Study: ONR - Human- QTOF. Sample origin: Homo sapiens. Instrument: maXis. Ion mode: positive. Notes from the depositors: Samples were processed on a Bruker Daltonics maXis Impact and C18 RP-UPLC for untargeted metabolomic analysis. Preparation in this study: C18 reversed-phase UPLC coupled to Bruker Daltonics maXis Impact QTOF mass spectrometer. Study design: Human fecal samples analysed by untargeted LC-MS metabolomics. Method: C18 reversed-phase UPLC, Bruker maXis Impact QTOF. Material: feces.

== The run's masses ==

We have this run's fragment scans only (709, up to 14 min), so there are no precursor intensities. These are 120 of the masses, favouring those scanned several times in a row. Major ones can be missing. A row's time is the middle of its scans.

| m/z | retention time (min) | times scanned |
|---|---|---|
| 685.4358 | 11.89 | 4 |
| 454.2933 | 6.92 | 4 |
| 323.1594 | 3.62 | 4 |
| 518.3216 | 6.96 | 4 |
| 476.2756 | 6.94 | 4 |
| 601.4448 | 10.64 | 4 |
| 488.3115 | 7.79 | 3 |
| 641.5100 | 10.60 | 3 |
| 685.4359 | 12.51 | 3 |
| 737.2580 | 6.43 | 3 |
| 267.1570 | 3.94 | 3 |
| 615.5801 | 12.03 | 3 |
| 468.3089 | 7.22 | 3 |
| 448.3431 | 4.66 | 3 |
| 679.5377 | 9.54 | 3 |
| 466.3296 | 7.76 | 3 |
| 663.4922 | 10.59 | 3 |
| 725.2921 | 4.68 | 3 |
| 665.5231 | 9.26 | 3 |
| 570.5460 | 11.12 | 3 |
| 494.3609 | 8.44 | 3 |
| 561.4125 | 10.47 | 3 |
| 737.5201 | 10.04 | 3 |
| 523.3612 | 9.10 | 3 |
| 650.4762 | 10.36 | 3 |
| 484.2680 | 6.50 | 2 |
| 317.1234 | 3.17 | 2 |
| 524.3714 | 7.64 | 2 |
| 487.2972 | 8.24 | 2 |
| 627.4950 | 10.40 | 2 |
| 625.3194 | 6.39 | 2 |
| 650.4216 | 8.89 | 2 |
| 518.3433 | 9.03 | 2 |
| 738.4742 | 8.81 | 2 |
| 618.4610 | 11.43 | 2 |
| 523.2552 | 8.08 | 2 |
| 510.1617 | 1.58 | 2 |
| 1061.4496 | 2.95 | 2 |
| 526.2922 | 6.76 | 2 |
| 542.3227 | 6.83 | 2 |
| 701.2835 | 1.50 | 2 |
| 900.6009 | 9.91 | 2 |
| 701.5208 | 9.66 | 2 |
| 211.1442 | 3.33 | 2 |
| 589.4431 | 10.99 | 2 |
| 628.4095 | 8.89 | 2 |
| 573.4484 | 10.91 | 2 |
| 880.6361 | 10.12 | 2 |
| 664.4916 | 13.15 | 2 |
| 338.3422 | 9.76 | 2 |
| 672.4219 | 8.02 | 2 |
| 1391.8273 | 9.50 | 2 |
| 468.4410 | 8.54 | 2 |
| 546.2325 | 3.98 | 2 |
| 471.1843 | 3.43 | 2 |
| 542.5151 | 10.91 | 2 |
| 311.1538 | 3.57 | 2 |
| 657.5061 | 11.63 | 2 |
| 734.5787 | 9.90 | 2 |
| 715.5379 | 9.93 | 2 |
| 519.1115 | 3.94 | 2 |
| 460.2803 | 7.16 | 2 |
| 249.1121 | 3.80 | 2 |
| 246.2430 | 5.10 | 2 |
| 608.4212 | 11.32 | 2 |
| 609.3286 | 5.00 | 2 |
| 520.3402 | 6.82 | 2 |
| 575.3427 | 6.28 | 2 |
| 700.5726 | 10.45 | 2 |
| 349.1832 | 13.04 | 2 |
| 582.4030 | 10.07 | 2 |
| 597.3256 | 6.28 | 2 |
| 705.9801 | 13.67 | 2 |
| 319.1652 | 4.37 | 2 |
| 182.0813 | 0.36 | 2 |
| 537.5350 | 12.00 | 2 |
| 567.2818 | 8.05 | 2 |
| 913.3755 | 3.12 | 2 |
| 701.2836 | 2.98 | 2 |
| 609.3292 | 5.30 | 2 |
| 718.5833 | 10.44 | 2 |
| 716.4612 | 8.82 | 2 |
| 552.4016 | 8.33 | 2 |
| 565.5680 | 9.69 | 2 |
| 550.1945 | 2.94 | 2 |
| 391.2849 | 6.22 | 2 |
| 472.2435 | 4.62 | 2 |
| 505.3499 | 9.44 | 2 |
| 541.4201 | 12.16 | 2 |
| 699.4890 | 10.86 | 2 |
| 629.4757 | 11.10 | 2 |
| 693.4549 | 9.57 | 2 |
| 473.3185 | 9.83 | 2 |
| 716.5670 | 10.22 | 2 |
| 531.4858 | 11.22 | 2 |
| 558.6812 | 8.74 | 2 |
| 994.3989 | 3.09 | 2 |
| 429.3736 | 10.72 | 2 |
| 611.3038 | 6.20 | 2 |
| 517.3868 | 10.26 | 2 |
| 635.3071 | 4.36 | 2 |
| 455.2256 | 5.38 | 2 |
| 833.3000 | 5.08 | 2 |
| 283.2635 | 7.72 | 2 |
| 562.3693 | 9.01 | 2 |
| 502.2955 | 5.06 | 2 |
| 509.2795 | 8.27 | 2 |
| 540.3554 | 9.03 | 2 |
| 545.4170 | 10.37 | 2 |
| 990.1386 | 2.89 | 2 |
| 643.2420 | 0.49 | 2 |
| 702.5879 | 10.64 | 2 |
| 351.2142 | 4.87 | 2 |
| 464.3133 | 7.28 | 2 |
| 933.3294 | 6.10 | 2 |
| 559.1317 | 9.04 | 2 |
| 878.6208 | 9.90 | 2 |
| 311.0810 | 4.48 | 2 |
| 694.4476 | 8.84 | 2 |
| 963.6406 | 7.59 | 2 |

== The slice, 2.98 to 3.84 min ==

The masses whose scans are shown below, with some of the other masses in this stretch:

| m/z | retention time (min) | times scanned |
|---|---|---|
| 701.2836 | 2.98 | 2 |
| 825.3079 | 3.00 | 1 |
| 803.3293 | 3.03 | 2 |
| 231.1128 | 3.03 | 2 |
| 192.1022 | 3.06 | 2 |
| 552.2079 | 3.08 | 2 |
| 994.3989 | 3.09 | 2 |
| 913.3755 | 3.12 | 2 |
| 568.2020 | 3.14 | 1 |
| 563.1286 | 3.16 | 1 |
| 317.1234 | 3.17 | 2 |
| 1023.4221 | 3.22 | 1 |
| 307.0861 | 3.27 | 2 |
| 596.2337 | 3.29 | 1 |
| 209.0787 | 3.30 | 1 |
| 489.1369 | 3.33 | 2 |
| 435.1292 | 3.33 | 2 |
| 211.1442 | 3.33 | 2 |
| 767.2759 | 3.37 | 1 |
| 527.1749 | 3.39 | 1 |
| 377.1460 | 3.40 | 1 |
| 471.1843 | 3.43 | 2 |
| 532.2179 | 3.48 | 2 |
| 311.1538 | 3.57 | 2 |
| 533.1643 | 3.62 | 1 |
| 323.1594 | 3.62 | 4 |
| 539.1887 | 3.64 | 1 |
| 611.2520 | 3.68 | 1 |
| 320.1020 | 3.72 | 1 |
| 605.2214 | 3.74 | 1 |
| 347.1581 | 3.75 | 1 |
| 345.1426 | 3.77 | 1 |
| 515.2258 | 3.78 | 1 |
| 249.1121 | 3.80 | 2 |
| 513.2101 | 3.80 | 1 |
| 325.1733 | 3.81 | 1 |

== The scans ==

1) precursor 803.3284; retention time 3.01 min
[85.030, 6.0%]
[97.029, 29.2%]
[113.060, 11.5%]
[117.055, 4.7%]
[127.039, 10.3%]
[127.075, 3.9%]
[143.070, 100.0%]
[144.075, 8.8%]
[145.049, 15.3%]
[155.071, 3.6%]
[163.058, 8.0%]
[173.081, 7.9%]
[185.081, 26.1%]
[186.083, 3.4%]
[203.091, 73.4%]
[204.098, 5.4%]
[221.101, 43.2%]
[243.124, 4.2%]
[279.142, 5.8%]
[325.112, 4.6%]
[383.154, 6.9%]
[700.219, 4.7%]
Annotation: By mass alone: 173.081 C8H13O4+, 143.070 C7H11O3+, 127.039 C6H7O3+, 113.060 C6H9O2+, 97.029 C5H5O2+.

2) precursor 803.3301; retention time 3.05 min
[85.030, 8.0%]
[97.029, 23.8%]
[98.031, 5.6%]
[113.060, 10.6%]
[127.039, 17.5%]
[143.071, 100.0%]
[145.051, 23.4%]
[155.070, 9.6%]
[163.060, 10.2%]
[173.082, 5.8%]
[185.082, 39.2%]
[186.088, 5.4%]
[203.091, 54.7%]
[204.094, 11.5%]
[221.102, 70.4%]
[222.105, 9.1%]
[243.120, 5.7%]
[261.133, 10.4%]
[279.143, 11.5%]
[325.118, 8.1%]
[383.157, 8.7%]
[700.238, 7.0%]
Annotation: By mass alone: 173.082 C9H9N4+, 145.051 C7H5N4+, 143.071 C7H11O3+, 127.039 C6H7O3+, 113.060 C6H9O2+, 97.029 C5H5O2+.

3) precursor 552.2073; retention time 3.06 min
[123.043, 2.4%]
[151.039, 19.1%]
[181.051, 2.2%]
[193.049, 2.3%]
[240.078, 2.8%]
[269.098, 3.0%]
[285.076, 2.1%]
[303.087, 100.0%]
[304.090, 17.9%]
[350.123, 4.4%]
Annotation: Tentative composition C26H34NO12+.
Peaks:
  151.039 = C8H7O3+
  303.087 = C16H15O6+
  350.123 = C17H20NO7+

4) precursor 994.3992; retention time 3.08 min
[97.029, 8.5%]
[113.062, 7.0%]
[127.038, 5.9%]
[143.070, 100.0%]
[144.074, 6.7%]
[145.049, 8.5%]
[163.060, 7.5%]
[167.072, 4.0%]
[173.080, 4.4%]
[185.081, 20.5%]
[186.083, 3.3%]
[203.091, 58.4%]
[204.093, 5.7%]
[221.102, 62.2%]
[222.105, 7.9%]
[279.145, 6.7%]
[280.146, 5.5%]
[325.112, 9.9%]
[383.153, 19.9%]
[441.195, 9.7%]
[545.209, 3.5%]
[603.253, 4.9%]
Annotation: By mass alone: 143.070 C7H11O3+, 97.029 C5H5O2+.

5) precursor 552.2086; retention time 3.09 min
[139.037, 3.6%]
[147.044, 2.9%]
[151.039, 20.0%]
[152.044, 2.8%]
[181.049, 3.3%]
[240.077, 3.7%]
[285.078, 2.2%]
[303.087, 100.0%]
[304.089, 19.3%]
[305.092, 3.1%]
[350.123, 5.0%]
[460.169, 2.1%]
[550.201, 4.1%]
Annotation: Tentative composition C26H34NO12+.
Peaks:
  151.039 = C8H7O3+
  303.087 = C16H15O6+
  350.123 = C17H20NO7+

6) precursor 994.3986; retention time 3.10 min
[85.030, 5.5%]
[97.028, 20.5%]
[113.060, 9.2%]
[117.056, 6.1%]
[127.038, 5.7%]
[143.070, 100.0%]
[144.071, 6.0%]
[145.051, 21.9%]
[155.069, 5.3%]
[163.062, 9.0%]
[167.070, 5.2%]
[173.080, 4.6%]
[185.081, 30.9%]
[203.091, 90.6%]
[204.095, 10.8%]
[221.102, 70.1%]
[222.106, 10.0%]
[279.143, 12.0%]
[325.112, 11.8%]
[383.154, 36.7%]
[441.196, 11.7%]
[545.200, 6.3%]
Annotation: By mass alone: 145.051 C7H5N4+, 143.070 C7H11O3+, 113.060 C6H9O2+.

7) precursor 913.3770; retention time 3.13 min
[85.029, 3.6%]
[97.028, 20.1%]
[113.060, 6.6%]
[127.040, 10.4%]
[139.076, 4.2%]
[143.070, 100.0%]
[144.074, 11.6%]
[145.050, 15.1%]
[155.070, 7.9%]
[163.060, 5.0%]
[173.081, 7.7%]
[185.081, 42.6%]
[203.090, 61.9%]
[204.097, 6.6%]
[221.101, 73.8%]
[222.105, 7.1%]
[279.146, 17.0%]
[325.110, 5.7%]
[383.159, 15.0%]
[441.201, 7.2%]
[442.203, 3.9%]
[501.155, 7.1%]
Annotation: By mass alone: 173.081 C8H13O4+, 163.060 C6H11O5+, 143.070 C7H11O3+, 127.040 C6H7O3+, 113.060 C6H9O2+, 97.028 C5H5O2+.

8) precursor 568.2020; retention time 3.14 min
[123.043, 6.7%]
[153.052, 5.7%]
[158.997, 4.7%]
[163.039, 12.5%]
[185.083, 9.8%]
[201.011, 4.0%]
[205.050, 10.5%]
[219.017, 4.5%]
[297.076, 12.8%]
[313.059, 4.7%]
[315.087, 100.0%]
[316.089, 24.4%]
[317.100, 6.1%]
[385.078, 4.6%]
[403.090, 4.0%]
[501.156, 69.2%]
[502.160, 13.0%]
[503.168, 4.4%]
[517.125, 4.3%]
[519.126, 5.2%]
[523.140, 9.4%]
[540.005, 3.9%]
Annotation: Tentative composition C26H34NO13+.
Peaks:
  163.039 = C9H7O3+
  205.050 = C11H9O4+
  297.076 = C17H13O5+
  315.087 = C17H15O6+
  385.078 = C16H17O11+

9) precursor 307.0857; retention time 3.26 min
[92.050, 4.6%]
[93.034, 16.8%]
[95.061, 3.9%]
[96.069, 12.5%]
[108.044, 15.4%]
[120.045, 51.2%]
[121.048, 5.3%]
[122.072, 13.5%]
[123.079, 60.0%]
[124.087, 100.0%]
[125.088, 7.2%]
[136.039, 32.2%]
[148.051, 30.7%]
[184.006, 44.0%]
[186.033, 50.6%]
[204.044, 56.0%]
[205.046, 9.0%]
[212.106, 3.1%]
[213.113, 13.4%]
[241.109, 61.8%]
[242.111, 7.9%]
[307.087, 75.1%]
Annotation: [M+H]+ of C13H14N4O3S, probably Cc1cc(C)nc(NS(=O)(=O)c2ccc(NC=O)cc2)n1. Likely class: Benzene and substituted derivatives.
Structure candidates for C13H14N4O3S [M+H]+, most likely first:
  Cc1cc(C)nc(NS(=O)(=O)c2ccc(NC=O)cc2)n1, p=72%
  other, p=28%
Peaks:
  92.050 = C6H6N+
  93.034 = C6H5O+
  108.044 = C6H6NO+
  120.045 = C7H6NO+ (*c1ccc(NC=O)cc1)
  122.072 = C6H8N3+ (*Nc1nc(C)cc(C)n1)
  123.079 = C6H9N3+•
  124.087 = C6H10N3+ (*Nc1nc(C)cc(C)n1)
  136.039 = C7H6NO2+
  148.051 = C7H6N3O+
  184.006 = C7H6NO3S+ (*S(=O)(=O)c1ccc(NC=O)cc1)
  186.033 = C6H8N3O2S+ (*S(=O)(=O)Nc1nc(C)cc(C)n1)
  204.044 = C6H10N3O3S+
  213.113 = C12H13N4+ (CH2O3S lost)
  241.109 = C13H13N4O+ (H2O2S lost)
  307.087 = C13H15N4O3S+ (precursor)

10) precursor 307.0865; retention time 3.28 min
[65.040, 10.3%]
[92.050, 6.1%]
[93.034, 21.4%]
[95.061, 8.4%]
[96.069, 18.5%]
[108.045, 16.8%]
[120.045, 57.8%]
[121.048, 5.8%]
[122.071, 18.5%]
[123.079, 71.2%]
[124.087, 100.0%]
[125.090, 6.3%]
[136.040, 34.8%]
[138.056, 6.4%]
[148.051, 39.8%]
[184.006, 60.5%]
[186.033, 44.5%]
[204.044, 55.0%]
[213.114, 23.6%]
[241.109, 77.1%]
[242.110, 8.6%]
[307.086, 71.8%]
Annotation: [M+H]+ of C13H14N4O3S, probably Cc1cc(C)nc(NS(=O)(=O)c2ccc(NC=O)cc2)n1. Likely class: Benzene and substituted derivatives.
Structure candidates for C13H14N4O3S [M+H]+, most likely first:
  Cc1cc(C)nc(NS(=O)(=O)c2ccc(NC=O)cc2)n1, p=72%
  other, p=28%
Peaks:
  92.050 = C6H6N+
  93.034 = C6H5O+
  95.061 = C5H7N2+
  108.045 = C6H6NO+
  120.045 = C7H6NO+ (*c1ccc(NC=O)cc1)
  122.071 = C6H8N3+ (*Nc1nc(C)cc(C)n1)
  123.079 = C6H9N3+•
  124.087 = C6H10N3+ (*Nc1nc(C)cc(C)n1)
  136.040 = C7H6NO2+
  138.056 = C7H8NO2+
  148.051 = C7H6N3O+
  184.006 = C7H6NO3S+ (*S(=O)(=O)c1ccc(NC=O)cc1)
  186.033 = C6H8N3O2S+ (*S(=O)(=O)Nc1nc(C)cc(C)n1)
  204.044 = C6H10N3O3S+
  213.114 = C12H13N4+ (CH2O3S lost)
  241.109 = C13H13N4O+ (H2O2S lost)
  307.086 = C13H15N4O3S+ (precursor)

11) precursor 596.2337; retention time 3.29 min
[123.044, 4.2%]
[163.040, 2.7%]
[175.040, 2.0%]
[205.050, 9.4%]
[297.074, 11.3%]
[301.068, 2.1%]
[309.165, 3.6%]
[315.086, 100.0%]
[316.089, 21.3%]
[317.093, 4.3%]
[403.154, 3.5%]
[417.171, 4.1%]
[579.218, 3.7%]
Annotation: Tentative composition C28H38NO13+.
Peaks:
  123.044 = C7H7O2+
  205.050 = C11H9O4+
  315.086 = C17H15O6+
  417.171 = C26H25O5+

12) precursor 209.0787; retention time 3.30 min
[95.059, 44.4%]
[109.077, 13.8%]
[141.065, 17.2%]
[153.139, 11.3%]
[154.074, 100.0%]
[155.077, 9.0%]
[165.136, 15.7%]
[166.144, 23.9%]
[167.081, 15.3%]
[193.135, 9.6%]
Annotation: Ion formula C9H14NaO4+; adduct and structure open. This ion alone may not settle the call. Much of the strong signal is not assigned to this ion.

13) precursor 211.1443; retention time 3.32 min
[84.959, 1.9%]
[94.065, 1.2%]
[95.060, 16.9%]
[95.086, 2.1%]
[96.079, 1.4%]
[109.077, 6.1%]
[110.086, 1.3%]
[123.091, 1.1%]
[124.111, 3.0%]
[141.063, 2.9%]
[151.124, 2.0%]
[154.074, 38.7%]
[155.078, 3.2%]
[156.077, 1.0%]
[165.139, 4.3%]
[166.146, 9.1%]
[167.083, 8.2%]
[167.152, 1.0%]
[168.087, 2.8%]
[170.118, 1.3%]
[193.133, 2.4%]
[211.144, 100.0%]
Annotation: Likely formula C11H18N2O2 ([M+H]+, ion C11H19N2O2+).
Peaks:
  95.060 = C5H7N2+
  95.086 = C7H11+
  109.077 = C6H9N2+
  151.124 = C9H15N2+ (C2H4O2 lost)
  154.074 = C7H10N2O2+•
  165.139 = C10H17N2+ (CH2O2 lost)
  193.133 = C11H17N2O+ (H2O lost)
  211.144 = C11H19N2O2+ (precursor)

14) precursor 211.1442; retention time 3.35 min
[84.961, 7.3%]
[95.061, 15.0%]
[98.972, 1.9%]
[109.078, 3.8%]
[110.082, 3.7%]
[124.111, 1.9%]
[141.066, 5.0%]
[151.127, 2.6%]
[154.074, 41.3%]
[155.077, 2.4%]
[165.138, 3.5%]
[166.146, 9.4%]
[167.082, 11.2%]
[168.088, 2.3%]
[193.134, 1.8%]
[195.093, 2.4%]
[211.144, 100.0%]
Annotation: Likely formula C11H18N2O2 ([M+H]+, ion C11H19N2O2+).
Peaks:
  95.061 = C5H7N2+
  141.066 = C6H9N2O2+ (C5H10 lost)
  154.074 = C7H10N2O2+•
  165.138 = C10H17N2+ (CH2O2 lost)
  167.082 = C8H11N2O2+ (C3H8 lost)
  193.134 = C11H17N2O+ (H2O lost)
  211.144 = C11H19N2O2+ (precursor)

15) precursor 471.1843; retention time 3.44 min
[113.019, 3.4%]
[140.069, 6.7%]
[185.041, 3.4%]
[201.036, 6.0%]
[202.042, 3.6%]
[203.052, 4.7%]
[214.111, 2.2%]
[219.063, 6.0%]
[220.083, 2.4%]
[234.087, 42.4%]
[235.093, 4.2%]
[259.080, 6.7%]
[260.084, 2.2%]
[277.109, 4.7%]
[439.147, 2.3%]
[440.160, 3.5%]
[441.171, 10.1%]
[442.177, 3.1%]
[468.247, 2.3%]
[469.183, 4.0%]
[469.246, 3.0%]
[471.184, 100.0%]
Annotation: Likely formula C20H32O11 ([M+Na]+, ion C20H32NaO11+). A better scan would help confirm this.
Structure candidates for C20H32O11 [M+Na]+, most likely first:
  COc1cc(OC(CO)COC2OC(CO)C(O)C(O)C2O)c(OC)cc1CCCO, p=25%
  COc1cc(CCCO)cc(OC)c1OC(CO)COC1OC(CO)C(O)C(O)C1O (in silico), p=11%
  other, p=64%
Peaks:
  203.052 = C6H12NaO6+
  219.063 = C10H12NaO4+
  234.087 = C11H15NaO4+•
  259.080 = C9H16NaO7+
  471.184 = C20H32NaO11+ (precursor)

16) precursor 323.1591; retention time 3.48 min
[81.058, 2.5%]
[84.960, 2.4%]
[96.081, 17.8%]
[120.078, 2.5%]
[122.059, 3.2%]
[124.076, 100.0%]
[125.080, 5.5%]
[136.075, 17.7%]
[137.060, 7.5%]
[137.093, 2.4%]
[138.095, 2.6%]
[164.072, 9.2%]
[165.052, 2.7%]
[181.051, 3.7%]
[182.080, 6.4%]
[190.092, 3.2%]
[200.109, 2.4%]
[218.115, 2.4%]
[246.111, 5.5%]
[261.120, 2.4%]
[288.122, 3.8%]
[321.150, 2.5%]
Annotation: By mass alone: 124.076 C7H10NO+, 96.081 C6H10N+.

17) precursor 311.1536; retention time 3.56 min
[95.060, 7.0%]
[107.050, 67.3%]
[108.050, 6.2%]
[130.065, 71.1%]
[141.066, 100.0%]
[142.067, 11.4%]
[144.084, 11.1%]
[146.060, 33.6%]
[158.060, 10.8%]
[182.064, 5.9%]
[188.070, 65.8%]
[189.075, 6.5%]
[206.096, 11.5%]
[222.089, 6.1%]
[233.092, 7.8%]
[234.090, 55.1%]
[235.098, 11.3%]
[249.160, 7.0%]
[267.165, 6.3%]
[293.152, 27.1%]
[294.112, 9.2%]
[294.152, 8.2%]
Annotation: By mass alone: 141.066 C6H9N2O2+, 130.065 C9H8N+, 107.050 C7H7O+, 95.060 C5H7N2+. Often a marker: 130.065 (indole methylene); isomers are possible.

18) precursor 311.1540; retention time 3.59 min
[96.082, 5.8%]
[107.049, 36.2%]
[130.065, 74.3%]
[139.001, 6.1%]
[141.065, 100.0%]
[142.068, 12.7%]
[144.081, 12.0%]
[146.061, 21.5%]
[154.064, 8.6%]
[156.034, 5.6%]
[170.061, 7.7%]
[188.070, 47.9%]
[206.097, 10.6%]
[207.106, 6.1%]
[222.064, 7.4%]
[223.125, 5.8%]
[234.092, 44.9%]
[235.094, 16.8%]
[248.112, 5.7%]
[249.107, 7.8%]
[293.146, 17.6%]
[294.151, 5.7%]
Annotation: Formula candidates: C14H23N4O2S+, score 0.74. If right, neutral C14H22N4O2S, [M+H]+. Assuming C14H23N4O2S+: fragments: 249.107 C13H17N2OS+, 188.070 C11H10NO2+, 170.061 C11H8NO+, 154.064 C3H12N3O2S+, 146.061 C9H8NO+, 144.081 C10H10N+, 141.065 C6H9N2O2+, 130.065 C9H8N+, 107.049 C7H7O+.

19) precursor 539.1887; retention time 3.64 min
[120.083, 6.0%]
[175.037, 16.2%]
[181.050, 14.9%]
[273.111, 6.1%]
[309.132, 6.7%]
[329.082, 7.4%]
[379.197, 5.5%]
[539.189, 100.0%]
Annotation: Tentative composition C27H32NaO10+.
Peaks:
  175.037 = C8H8NaO3+
  181.050 = C9H9O4+
  273.111 = C14H18NaO4+
  309.132 = C14H22NaO6+
  539.189 = C27H32NaO10+ (precursor)

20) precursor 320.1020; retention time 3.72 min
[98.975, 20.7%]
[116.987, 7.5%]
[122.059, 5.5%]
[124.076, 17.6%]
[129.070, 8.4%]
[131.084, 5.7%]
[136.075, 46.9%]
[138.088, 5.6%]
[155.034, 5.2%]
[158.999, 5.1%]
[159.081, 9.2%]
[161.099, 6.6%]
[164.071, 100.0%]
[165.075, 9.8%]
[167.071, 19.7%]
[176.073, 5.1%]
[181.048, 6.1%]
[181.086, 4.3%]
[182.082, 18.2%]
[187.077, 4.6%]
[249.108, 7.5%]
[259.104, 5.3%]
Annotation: By mass alone: 167.071 C9H11O3+, 155.034 C7H7O4+, 136.075 C8H10NO+, 129.070 C10H9+, 124.076 C7H10NO+. Often a marker: 136.075 (tyrosine immonium); isomers are possible.

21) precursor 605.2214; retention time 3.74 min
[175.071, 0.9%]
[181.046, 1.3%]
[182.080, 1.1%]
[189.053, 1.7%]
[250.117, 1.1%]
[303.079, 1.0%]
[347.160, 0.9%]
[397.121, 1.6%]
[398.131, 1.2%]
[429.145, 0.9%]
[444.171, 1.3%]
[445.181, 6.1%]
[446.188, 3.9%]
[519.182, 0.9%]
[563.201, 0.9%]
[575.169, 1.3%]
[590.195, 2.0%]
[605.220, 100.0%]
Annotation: Ion formula C28H38NaO13+; adduct and structure open. A better scan would help confirm this.

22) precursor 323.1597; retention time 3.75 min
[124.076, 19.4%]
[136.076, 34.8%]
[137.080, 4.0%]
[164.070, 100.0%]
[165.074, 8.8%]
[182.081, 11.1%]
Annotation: Tentative composition C16H23N2O5+.
Peaks:
  124.076 = C7H10NO+
  136.076 = C8H10NO+
  164.070 = C9H10NO2+
  182.081 = C9H12NO3+

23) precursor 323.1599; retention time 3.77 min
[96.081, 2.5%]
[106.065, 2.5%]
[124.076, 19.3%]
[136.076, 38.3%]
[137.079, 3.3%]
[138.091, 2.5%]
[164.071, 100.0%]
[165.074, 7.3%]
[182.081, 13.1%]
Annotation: Tentative composition C16H23N2O5+.
Peaks:
  124.076 = C7H10NO+
  136.076 = C8H10NO+
  164.071 = C9H10NO2+
  182.081 = C9H12NO3+

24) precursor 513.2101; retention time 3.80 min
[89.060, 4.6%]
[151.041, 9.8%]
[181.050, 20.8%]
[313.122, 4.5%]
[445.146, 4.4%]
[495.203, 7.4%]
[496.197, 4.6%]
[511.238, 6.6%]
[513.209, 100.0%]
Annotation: Tentative composition C26H34NaO9+.

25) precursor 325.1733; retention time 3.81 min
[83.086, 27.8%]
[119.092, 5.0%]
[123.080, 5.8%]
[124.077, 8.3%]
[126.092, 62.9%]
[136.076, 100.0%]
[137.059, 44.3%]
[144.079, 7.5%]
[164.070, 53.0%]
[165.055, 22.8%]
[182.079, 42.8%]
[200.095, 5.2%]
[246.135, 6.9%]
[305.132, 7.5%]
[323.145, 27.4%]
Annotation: By mass alone: 126.092 C7H12NO+, 123.080 C8H11O+, 83.086 C6H11+.

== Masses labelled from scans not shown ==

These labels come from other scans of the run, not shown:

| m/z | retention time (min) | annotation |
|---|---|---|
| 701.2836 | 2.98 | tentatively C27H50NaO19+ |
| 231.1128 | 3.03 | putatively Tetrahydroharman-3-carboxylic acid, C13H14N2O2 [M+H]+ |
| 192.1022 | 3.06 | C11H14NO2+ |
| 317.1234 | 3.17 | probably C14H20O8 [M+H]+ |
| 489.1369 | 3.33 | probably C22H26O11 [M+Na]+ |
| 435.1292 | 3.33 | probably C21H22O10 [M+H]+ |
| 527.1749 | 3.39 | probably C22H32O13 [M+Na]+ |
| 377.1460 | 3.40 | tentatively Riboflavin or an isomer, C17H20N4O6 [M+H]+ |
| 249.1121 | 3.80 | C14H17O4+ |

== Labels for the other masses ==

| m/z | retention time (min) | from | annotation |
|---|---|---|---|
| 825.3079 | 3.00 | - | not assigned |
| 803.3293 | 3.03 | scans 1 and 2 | not assigned |
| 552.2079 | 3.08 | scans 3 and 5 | tentatively C26H34NO12+ |
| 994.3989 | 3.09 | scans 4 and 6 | not assigned |
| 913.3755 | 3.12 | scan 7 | not assigned |
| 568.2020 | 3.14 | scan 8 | tentatively C26H34NO13+ |
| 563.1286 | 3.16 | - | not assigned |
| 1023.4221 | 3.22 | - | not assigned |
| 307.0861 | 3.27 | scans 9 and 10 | likely Cc1cc(C)nc(NS(=O)(=O)c2ccc(NC=O)cc2)n1, C13H14N4O3S [M+H]+ |
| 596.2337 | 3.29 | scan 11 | tentatively C28H38NO13+ |
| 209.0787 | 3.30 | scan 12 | probably C9H14NaO4+ (the spectrum may be mixed) |
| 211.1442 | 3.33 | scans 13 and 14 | probably C11H18N2O2 [M+H]+ |
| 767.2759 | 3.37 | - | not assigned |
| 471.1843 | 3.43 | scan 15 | probably C20H32O11 [M+Na]+ |
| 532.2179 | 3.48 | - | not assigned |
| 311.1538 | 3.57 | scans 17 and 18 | not assigned |
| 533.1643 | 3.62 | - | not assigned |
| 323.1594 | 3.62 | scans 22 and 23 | tentatively C16H23N2O5+ |
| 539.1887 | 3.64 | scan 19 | tentatively C27H32NaO10+ |
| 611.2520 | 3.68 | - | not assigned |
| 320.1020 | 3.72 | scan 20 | not assigned |
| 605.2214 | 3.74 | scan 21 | probably C28H38NaO13+ |
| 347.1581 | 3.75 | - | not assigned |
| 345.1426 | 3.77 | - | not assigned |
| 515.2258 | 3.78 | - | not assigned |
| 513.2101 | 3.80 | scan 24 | tentatively C26H34NaO9+ |
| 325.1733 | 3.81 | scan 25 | not assigned |